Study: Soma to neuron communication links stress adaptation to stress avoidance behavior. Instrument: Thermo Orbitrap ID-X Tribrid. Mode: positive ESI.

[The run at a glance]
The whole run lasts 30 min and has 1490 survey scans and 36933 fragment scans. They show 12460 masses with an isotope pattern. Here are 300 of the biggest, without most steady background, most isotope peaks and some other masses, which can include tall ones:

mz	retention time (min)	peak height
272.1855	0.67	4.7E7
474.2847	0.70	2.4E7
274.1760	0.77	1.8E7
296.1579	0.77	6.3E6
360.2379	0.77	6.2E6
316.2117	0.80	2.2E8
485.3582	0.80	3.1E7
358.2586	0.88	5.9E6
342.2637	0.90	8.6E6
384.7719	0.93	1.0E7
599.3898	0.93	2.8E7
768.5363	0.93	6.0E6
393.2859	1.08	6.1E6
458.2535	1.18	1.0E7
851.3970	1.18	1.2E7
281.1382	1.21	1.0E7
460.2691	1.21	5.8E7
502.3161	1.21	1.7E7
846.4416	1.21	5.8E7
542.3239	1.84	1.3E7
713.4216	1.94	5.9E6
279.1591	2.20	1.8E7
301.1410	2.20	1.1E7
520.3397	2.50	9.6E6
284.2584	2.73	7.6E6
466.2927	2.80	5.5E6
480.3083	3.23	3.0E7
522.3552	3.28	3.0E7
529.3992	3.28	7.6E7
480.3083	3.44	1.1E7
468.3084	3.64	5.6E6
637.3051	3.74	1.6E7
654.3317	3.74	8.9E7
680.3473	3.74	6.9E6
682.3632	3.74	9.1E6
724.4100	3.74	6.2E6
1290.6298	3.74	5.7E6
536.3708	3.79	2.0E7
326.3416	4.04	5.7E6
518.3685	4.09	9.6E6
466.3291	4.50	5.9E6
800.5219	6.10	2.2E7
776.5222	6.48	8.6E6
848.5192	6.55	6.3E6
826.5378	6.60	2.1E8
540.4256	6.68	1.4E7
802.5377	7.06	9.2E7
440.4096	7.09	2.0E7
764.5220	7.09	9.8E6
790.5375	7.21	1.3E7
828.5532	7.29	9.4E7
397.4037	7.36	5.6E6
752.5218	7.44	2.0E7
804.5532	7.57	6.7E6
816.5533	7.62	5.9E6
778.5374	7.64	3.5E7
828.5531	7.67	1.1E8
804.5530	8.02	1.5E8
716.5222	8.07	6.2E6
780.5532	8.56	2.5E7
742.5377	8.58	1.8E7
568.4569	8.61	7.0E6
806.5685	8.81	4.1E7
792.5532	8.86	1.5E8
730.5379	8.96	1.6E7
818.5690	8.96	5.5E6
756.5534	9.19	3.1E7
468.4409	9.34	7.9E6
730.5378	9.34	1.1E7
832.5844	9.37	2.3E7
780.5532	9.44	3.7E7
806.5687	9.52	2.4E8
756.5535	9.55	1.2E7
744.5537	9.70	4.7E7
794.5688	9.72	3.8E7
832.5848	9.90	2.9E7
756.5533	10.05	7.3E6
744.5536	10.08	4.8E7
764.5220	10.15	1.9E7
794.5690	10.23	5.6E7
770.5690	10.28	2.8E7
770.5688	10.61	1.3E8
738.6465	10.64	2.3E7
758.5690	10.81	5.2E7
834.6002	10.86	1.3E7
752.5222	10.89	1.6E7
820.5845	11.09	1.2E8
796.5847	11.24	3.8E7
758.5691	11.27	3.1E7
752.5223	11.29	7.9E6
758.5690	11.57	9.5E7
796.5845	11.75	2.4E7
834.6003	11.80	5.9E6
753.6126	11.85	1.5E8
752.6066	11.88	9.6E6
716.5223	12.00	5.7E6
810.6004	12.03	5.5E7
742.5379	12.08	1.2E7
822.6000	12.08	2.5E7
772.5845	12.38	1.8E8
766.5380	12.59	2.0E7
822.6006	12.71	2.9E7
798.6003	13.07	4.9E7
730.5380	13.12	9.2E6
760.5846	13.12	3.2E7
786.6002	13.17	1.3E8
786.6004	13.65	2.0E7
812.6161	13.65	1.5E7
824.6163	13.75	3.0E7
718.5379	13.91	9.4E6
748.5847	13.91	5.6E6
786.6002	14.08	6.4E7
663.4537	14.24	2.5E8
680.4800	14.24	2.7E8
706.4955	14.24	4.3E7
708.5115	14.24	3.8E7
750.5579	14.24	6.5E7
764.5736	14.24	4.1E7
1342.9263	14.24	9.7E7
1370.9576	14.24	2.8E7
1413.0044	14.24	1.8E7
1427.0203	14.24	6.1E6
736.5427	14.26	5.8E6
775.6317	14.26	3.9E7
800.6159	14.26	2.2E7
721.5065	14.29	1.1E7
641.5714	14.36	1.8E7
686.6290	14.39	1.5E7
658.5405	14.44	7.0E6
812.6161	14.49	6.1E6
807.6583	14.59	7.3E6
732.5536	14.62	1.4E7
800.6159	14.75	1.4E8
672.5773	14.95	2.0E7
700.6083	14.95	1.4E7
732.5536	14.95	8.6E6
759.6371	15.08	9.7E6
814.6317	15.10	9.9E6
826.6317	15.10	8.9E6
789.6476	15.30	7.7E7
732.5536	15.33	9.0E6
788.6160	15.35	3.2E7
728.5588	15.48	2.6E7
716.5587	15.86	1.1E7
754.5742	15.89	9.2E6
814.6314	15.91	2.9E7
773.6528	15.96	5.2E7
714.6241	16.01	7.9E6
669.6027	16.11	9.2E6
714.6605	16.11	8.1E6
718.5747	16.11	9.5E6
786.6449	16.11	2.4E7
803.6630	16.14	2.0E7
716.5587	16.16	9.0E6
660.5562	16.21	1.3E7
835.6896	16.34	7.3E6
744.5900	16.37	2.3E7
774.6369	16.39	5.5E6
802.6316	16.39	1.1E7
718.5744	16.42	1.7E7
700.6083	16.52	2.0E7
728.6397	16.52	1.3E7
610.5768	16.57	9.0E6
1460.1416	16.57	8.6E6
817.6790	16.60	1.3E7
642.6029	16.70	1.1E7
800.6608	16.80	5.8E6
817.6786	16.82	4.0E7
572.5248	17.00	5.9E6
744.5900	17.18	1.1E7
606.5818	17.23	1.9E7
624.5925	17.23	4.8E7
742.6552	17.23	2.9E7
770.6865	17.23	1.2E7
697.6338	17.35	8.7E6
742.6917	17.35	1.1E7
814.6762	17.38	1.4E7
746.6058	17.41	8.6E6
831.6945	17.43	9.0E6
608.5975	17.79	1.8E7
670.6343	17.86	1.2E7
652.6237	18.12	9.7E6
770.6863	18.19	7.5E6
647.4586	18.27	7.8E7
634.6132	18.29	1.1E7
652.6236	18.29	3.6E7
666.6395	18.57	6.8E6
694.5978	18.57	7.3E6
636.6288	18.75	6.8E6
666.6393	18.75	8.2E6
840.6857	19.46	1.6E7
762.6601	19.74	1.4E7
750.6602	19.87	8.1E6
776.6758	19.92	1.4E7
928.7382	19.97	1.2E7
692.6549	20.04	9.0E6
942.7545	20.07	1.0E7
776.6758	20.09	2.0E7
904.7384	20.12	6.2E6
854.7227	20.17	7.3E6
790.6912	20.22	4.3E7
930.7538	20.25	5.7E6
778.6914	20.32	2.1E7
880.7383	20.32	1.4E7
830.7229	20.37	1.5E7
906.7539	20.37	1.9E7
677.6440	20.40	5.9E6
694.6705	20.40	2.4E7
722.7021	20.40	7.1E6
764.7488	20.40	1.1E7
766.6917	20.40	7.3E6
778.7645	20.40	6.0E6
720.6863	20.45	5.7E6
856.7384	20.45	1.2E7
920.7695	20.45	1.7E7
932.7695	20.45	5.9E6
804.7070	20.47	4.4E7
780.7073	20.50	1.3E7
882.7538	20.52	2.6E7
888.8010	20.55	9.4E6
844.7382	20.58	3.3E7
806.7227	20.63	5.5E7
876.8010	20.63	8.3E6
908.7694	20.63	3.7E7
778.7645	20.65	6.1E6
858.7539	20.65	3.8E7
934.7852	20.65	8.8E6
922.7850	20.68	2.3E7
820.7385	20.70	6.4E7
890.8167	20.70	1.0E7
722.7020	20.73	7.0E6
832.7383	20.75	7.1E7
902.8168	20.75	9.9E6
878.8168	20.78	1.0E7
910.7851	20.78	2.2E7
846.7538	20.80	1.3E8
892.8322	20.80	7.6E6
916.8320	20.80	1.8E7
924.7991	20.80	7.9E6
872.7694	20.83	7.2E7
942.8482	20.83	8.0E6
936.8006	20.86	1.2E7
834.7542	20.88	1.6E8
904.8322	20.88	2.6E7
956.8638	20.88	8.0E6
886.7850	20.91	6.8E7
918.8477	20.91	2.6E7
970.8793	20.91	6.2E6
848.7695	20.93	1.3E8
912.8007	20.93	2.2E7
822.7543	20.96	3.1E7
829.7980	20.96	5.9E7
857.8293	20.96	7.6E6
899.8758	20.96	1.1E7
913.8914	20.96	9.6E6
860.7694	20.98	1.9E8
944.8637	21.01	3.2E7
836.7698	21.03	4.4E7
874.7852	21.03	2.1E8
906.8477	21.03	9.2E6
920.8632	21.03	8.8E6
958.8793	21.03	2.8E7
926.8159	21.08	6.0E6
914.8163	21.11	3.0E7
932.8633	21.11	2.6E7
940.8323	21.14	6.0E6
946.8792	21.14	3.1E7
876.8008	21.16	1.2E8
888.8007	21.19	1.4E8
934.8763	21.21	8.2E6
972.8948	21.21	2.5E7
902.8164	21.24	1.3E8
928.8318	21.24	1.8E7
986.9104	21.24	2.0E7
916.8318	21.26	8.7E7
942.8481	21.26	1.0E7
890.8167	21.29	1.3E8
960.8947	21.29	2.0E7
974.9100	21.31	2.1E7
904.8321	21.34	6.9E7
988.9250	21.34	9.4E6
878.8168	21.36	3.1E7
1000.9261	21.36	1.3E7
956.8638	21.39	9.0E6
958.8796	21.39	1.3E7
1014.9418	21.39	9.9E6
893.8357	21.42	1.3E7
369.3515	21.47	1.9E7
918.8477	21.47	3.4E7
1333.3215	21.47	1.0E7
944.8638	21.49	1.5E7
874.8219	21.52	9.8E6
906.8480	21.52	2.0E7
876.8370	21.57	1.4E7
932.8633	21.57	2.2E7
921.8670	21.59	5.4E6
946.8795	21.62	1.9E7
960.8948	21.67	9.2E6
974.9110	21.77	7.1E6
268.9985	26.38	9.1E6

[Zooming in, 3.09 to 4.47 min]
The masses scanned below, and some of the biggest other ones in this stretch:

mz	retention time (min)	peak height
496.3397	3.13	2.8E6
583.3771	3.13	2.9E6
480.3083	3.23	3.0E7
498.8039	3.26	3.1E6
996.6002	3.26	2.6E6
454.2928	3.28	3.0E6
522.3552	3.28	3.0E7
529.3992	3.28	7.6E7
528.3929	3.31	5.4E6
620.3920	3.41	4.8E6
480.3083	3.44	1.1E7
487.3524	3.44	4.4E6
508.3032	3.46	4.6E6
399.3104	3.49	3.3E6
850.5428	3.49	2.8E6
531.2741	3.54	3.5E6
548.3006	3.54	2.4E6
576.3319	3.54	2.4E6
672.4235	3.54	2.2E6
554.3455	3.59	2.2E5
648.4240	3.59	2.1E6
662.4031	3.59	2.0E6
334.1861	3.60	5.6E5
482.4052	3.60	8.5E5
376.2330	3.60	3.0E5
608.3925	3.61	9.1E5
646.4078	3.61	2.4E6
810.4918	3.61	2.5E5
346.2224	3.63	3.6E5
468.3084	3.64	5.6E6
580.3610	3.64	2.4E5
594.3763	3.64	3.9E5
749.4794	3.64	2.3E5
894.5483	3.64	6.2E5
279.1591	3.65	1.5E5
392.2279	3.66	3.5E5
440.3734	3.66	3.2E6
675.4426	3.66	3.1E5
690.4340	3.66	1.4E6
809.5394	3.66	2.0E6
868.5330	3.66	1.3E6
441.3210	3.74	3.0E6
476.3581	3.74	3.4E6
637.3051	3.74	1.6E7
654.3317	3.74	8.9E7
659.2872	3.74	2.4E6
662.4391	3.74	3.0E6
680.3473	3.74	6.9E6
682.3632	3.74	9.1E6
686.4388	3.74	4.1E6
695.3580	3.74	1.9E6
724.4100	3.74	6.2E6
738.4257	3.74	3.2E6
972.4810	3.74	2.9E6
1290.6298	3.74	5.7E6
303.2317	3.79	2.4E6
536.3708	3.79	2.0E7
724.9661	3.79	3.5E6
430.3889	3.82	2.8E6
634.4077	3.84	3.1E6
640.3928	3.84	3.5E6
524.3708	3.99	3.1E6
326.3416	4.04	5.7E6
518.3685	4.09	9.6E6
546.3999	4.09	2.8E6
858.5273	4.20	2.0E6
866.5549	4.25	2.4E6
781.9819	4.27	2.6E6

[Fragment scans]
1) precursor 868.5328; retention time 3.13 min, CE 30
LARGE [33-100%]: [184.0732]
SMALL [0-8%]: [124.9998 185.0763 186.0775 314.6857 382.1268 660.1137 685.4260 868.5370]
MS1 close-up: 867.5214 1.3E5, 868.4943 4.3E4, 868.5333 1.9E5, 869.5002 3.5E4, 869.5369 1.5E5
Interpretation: Ion formula probably C46H79NO12P+. Confidence 0.69.
Annotated peaks: 868.5370: C46H79NO12P+ (precursor) | 184.0732: C5H15NO4P+

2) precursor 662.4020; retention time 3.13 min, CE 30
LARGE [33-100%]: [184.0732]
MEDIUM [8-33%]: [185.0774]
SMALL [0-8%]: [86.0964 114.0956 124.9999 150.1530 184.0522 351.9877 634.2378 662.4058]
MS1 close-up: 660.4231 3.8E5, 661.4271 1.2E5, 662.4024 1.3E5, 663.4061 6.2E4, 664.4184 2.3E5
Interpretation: Likely formula C33H60NO10P ([M+H]+, ion C33H61NO10P+). Confidence 0.89.
Annotated peaks: 662.4058: C33H61NO10P+ (precursor) | 184.0732: C5H15NO4P+

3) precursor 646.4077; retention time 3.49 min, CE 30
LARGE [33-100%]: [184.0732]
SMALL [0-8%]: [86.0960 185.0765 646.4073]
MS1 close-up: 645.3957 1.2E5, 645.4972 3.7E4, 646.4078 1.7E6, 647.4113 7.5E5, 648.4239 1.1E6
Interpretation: Ion formula probably C33H61NO9P+.
Annotated peaks: 646.4073: C33H61NO9P+ (precursor) | 184.0732: C5H15NO4P+

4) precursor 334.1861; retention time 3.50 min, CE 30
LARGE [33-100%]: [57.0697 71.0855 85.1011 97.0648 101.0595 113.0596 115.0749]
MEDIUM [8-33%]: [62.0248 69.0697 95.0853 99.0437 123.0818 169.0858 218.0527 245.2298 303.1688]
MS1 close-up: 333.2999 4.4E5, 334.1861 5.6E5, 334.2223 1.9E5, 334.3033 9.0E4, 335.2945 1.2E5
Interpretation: Ion formula C15H28NO7+; adduct and structure open. A better scan would help confirm this. Confidence 0.93.
Annotated peaks: 169.0858: C9H13O3+ loss of C6H15NO4 | 115.0749: C6H11O2+ | 113.0596: C6H9O2+ | 101.0595: C5H9O2+ | 99.0437: C5H7O2+ | 97.0648: C6H9O+ | 95.0853: C7H11+ | 85.1011: C6H13+ | 71.0855: C5H11+ | 69.0697: C5H9+ | 57.0697: C4H9+

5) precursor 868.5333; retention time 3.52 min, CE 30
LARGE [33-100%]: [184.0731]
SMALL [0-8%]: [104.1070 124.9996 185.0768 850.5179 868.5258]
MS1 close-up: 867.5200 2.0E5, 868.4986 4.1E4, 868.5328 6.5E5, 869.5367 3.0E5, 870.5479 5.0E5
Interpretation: Ion formula probably C46H79NO12P+. Confidence 0.69.
Annotated peaks: 868.5258: C46H79NO12P+ (precursor) | 184.0731: C5H15NO4P+

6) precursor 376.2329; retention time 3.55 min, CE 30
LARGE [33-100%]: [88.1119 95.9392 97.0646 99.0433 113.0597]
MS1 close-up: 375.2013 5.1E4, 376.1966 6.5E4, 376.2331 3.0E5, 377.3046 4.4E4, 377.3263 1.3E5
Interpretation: Ion formula probably C18H34NO7+. This ion alone may not settle the call. Confidence 0.71.
Annotated peaks: 113.0597: C6H9O2+ | 99.0433: C5H7O2+ | 97.0646: C6H9O+ | 88.1119: C5H14N+

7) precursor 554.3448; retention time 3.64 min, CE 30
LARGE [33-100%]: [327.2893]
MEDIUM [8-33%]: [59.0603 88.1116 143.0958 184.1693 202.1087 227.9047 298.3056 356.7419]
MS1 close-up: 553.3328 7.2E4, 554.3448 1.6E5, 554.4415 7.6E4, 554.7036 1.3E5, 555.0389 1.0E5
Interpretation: Fragments with one fitting formula: 88.1116 C5H14N+, 59.0603 C2H7N2+. No confident formula. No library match. The spectrum may be mixed.

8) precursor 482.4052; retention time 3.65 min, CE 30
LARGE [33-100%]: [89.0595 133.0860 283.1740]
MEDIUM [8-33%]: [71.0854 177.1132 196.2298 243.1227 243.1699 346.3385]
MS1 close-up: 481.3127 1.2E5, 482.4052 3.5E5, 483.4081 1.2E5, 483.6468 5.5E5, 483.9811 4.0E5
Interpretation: Likely formula C25H52O7 ([M+NH4]+, ion C25H56NO7+). Confidence 0.87. Class: Organooxygen compounds.
Structure candidates for C25H52O7 [M+NH4]+, most likely first: CCCCCCCCCCCCCOCCOCCOCCOCCOCCOCCO 27% | CCCCCCCCCCCC(C)OCCOCCOCCOCCOCCOCCO (in silico) 8% | not listed 65%
Annotated peaks: 283.1740: C12H27O7+ loss of C13H29N | 71.0854: C5H11+

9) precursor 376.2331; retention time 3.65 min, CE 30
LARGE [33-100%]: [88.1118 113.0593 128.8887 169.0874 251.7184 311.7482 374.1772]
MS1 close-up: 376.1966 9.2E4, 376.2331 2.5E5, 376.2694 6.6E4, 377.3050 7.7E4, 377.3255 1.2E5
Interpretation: Ion formula probably C18H34NO7+. A better scan would help confirm this. Confidence 0.70.
Annotated peaks: 169.0874: C12H11N+• | 113.0593: C6H9O2+ | 88.1118: C5H14N+

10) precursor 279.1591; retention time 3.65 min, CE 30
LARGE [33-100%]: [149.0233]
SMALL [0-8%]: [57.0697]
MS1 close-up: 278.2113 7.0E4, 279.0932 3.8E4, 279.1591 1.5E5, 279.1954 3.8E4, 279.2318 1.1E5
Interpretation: Ion formula C16H23O4+; adduct and structure open. A better scan would help confirm this. Confidence 0.98. The spectrum may be mixed.
Structure candidates for C16H22O4 [M+H]+, most likely first: Dibutyl phthalate, CCCCOC(=O)c1ccccc1C(=O)OCCCC 23% | Diisobutyl phthalate, CC(C)COC(=O)c1ccccc1C(=O)OCC(C)C 11% | Octyl hydrogen phthalate, CCCCCCCCOC(=O)c1ccccc1C(=O)O 9% | MEHP, CCCCC(CC)COC(=O)c1ccccc1C(=O)O 4% | not listed 53%
Annotated peaks: 149.0233: C8H5O3+ loss of C8H18O | 57.0697: C4H9+

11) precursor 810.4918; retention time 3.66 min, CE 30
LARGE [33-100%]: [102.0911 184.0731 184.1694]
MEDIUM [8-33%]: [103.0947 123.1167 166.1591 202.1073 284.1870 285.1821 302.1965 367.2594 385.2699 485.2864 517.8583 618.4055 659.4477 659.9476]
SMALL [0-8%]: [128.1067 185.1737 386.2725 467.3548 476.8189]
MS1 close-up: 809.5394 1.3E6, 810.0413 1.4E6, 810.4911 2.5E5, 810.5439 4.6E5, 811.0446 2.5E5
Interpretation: Fragments with one fitting formula: 166.1591 C11H20N+, 128.1067 C7H14NO+, 123.1167 C9H15+, 102.0911 C5H12NO+. No confident formula. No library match. The spectrum may be mixed.

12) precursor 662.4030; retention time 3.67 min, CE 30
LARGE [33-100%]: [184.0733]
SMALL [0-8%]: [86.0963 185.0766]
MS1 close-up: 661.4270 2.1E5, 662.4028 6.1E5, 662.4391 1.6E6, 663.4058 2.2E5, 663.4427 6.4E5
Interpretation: Likely formula C33H60NO10P ([M+H]+, ion C33H61NO10P+). Confidence 0.90. The spectrum may be mixed.
Annotated peaks: 184.0733: C5H15NO4P+

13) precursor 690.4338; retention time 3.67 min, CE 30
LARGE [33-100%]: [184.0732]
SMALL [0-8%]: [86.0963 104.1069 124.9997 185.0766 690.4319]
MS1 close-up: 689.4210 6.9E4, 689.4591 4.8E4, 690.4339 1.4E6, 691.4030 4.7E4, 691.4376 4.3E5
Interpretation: A weak lead: PS 29:2, C35H64NO10P, [M+H]+. Confidence 0.56.
Annotated peaks: 690.4319: C35H65NO10P+ (precursor) | 184.0732: C5H15NO4P+

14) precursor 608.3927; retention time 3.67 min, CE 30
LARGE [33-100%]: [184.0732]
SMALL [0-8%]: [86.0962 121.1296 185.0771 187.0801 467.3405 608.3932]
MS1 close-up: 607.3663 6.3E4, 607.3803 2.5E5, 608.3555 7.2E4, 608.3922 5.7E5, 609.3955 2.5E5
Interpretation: A weak lead: PC 22:1;O, C30H58NO9P, [M+H]+. Confidence 0.76.
Annotated peaks: 608.3932: C30H59NO9P+ (precursor) | 184.0732: C5H15NO4P+

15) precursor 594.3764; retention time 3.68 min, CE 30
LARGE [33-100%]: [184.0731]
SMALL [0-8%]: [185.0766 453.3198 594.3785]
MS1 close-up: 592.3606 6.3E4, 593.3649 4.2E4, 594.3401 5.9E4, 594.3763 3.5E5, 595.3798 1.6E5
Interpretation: A weak lead: PC 21:1;O, C29H56NO9P, [M+H]+. Confidence 0.61.
Annotated peaks: 594.3785: C29H57NO9P+ (precursor) | 453.3198: C26H45O6+ | 184.0731: C5H15NO4P+

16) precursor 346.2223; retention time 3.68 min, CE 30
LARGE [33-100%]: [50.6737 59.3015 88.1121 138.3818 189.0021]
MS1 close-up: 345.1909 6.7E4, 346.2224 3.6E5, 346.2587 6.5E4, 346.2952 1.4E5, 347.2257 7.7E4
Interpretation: Ion formula probably C17H32NO6+. A better scan would help confirm this. Much of the strong signal is not assigned to this ion.

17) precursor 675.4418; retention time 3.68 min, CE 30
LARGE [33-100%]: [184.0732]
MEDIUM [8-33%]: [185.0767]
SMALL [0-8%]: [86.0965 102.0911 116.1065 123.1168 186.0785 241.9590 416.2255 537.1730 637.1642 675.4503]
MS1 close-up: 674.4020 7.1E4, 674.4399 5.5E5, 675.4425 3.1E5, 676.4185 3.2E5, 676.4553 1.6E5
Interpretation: Ion formula probably C35H65NO9P+. The selected precursor is its M+1 isotope peak. Confidence 0.81.

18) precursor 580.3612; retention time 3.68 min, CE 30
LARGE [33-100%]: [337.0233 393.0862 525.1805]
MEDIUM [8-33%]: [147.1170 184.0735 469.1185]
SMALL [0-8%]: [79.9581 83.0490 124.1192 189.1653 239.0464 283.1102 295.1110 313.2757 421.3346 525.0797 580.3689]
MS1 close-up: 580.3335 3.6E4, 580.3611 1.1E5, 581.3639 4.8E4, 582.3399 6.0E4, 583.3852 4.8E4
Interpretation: Fragments with one fitting formula: 147.1170 C11H15+, 83.0490 C5H7O+. No confident formula. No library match.

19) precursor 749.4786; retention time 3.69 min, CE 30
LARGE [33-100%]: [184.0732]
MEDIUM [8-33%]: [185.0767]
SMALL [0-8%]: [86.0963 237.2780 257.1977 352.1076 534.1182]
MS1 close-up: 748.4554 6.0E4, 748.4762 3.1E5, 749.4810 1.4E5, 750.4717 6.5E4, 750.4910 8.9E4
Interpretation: A weak lead: PC 30:3;O3, C38H70NO11P, [M+H]+. The selected precursor is its M+1 isotope peak. Confidence 0.57.

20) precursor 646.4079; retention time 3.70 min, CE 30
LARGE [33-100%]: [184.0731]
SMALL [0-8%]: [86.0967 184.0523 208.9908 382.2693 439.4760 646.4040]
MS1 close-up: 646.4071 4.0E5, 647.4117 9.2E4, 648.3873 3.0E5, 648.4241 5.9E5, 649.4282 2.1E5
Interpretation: Ion formula probably C33H61NO9P+.
Annotated peaks: 646.4040: C33H61NO9P+ (precursor) | 184.0731: C5H15NO4P+

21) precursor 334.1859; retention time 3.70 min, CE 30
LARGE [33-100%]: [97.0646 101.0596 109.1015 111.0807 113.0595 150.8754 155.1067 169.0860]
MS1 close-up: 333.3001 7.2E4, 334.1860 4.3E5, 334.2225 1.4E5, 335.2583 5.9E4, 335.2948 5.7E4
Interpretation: Ion formula C15H28NO7+; adduct and structure open. A better scan would help confirm this. Confidence 0.92.
Annotated peaks: 169.0860: C9H13O3+ loss of C6H15NO4 | 155.1067: C9H15O2+ loss of C6H13NO5 | 113.0595: C6H9O2+ | 111.0807: C7H11O+ | 109.1015: C8H13+ | 101.0596: C5H9O2+ | 97.0646: C6H9O+

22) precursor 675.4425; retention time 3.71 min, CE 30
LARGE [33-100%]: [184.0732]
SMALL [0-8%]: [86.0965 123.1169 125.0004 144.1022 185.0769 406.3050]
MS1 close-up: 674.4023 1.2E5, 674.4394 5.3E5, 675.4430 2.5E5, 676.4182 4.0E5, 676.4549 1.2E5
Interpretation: Ion formula probably C35H65NO9P+. The selected precursor is its M+1 isotope peak. Confidence 0.88.

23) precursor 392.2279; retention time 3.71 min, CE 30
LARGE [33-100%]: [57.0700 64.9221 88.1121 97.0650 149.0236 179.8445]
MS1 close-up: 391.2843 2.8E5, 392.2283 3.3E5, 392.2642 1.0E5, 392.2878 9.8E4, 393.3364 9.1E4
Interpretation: Ion formula probably C18H34NO8+. A better scan would help confirm this. Confidence 0.78.
Annotated peaks: 149.0236: C8H5O3+ | 97.0650: C6H9O+ | 88.1121: C5H14N+ | 57.0700: C4H9+

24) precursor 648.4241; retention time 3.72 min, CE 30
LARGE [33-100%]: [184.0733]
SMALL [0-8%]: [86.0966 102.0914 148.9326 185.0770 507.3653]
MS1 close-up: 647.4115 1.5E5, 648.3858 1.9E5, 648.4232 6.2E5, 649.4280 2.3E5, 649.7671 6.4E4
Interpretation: Ion formula probably C33H63NO9P+. Confidence 0.74. Class: Glycerophospholipids. A better scan would help confirm this.
Annotated peaks: 184.0733: C5H15NO4P+

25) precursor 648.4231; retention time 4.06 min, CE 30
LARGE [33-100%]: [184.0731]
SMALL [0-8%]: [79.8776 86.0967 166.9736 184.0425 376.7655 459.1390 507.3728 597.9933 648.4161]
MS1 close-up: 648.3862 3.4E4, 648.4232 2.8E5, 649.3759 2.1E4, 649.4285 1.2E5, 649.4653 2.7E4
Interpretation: Ion formula probably C33H63NO9P+. A better scan would help confirm this. Confidence 0.70.
Annotated peaks: 648.4161: C33H63NO9P+ (precursor) | 184.0731: C5H15NO4P+

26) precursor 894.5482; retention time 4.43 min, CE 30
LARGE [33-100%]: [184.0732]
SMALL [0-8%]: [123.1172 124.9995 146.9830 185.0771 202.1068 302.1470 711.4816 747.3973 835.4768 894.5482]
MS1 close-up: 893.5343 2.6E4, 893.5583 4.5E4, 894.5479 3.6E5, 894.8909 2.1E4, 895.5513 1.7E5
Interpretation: Ion formula probably C48H81NO12P+. A better scan would help confirm this. Confidence 0.74.
Annotated peaks: 894.5482: C48H81NO12P+ (precursor) | 184.0732: C5H15NO4P+

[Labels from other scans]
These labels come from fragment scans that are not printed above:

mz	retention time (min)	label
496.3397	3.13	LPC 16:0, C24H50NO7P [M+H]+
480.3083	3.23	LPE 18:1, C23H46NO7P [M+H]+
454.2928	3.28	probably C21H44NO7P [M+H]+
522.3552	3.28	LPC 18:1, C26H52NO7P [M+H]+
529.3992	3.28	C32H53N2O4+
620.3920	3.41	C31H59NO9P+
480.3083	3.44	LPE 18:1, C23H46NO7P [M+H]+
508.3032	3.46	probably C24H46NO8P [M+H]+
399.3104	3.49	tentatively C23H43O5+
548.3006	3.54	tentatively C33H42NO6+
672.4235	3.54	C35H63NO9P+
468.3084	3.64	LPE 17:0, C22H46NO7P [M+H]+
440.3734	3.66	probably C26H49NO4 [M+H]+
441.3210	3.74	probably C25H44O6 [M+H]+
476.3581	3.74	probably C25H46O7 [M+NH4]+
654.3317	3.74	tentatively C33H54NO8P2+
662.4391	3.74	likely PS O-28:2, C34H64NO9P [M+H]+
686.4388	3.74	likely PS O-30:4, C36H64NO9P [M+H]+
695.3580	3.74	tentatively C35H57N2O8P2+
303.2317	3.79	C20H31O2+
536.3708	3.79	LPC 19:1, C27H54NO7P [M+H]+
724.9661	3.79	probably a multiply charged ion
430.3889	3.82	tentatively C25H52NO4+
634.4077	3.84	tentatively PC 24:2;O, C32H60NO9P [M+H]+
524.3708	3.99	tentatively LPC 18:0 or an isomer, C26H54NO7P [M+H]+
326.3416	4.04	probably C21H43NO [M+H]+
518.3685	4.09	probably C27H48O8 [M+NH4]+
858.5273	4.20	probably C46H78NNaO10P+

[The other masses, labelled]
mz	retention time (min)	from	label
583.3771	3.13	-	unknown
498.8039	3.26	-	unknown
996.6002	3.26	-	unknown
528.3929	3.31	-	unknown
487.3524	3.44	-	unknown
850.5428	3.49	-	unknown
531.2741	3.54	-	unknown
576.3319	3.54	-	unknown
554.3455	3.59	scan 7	unknown
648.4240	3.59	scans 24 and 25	tentatively C33H63NO9P+
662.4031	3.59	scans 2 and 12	probably C33H60NO10P [M+H]+
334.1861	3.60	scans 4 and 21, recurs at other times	probably C15H28NO7+ (perhaps background, or a peak's tail)
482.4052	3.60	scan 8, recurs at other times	probably C25H52O7 [M+NH4]+ (perhaps background, or a peak's tail)
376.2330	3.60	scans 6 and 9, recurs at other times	tentatively C18H34NO7+ (perhaps background, or a peak's tail)
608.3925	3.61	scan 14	tentatively PC 22:1;O, C30H58NO9P [M+H]+
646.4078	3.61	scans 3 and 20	tentatively C33H61NO9P+
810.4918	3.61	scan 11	unknown
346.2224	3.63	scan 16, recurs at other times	tentatively C17H32NO6+ (the spectrum may be mixed) (perhaps background, or a peak's tail)
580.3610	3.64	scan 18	unknown
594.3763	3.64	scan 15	tentatively PC 21:1;O, C29H56NO9P [M+H]+
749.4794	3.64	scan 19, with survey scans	probably an isotope peak of 748.4753
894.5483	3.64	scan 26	tentatively C48H81NO12P+
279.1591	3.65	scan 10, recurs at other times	probably C16H23O4+ (the spectrum may be mixed) (perhaps background, or a peak's tail)
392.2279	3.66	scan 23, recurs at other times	tentatively C18H34NO8+ (perhaps background, or a peak's tail)
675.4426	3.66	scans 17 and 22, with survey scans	probably an isotope peak of 674.4396
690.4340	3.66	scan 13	tentatively PS 29:2, C35H64NO10P [M+H]+
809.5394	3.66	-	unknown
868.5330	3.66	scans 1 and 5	tentatively C46H79NO12P+
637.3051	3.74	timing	probably [M+H]+ of the molecule that gives 654.3317 (tentatively C33H50O8P2)
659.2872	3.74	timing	probably [M+Na]+ of the molecule that gives 654.3317 (tentatively C33H50O8P2)
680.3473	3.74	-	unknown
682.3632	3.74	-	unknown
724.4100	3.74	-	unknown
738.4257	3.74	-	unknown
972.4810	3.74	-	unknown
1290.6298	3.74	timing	probably [2M+NH4]+ of the molecule that gives 654.3317 (tentatively C33H50O8P2)
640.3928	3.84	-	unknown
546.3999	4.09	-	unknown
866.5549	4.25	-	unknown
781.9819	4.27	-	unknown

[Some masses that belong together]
- At 3.74 min, 4 masses probably come from one molecule, C33H50O8P2: 654.3317 [M+NH4]+, 637.3051 [M+H]+, 659.2872 [M+Na]+ and 1290.6298 [2M+NH4]+.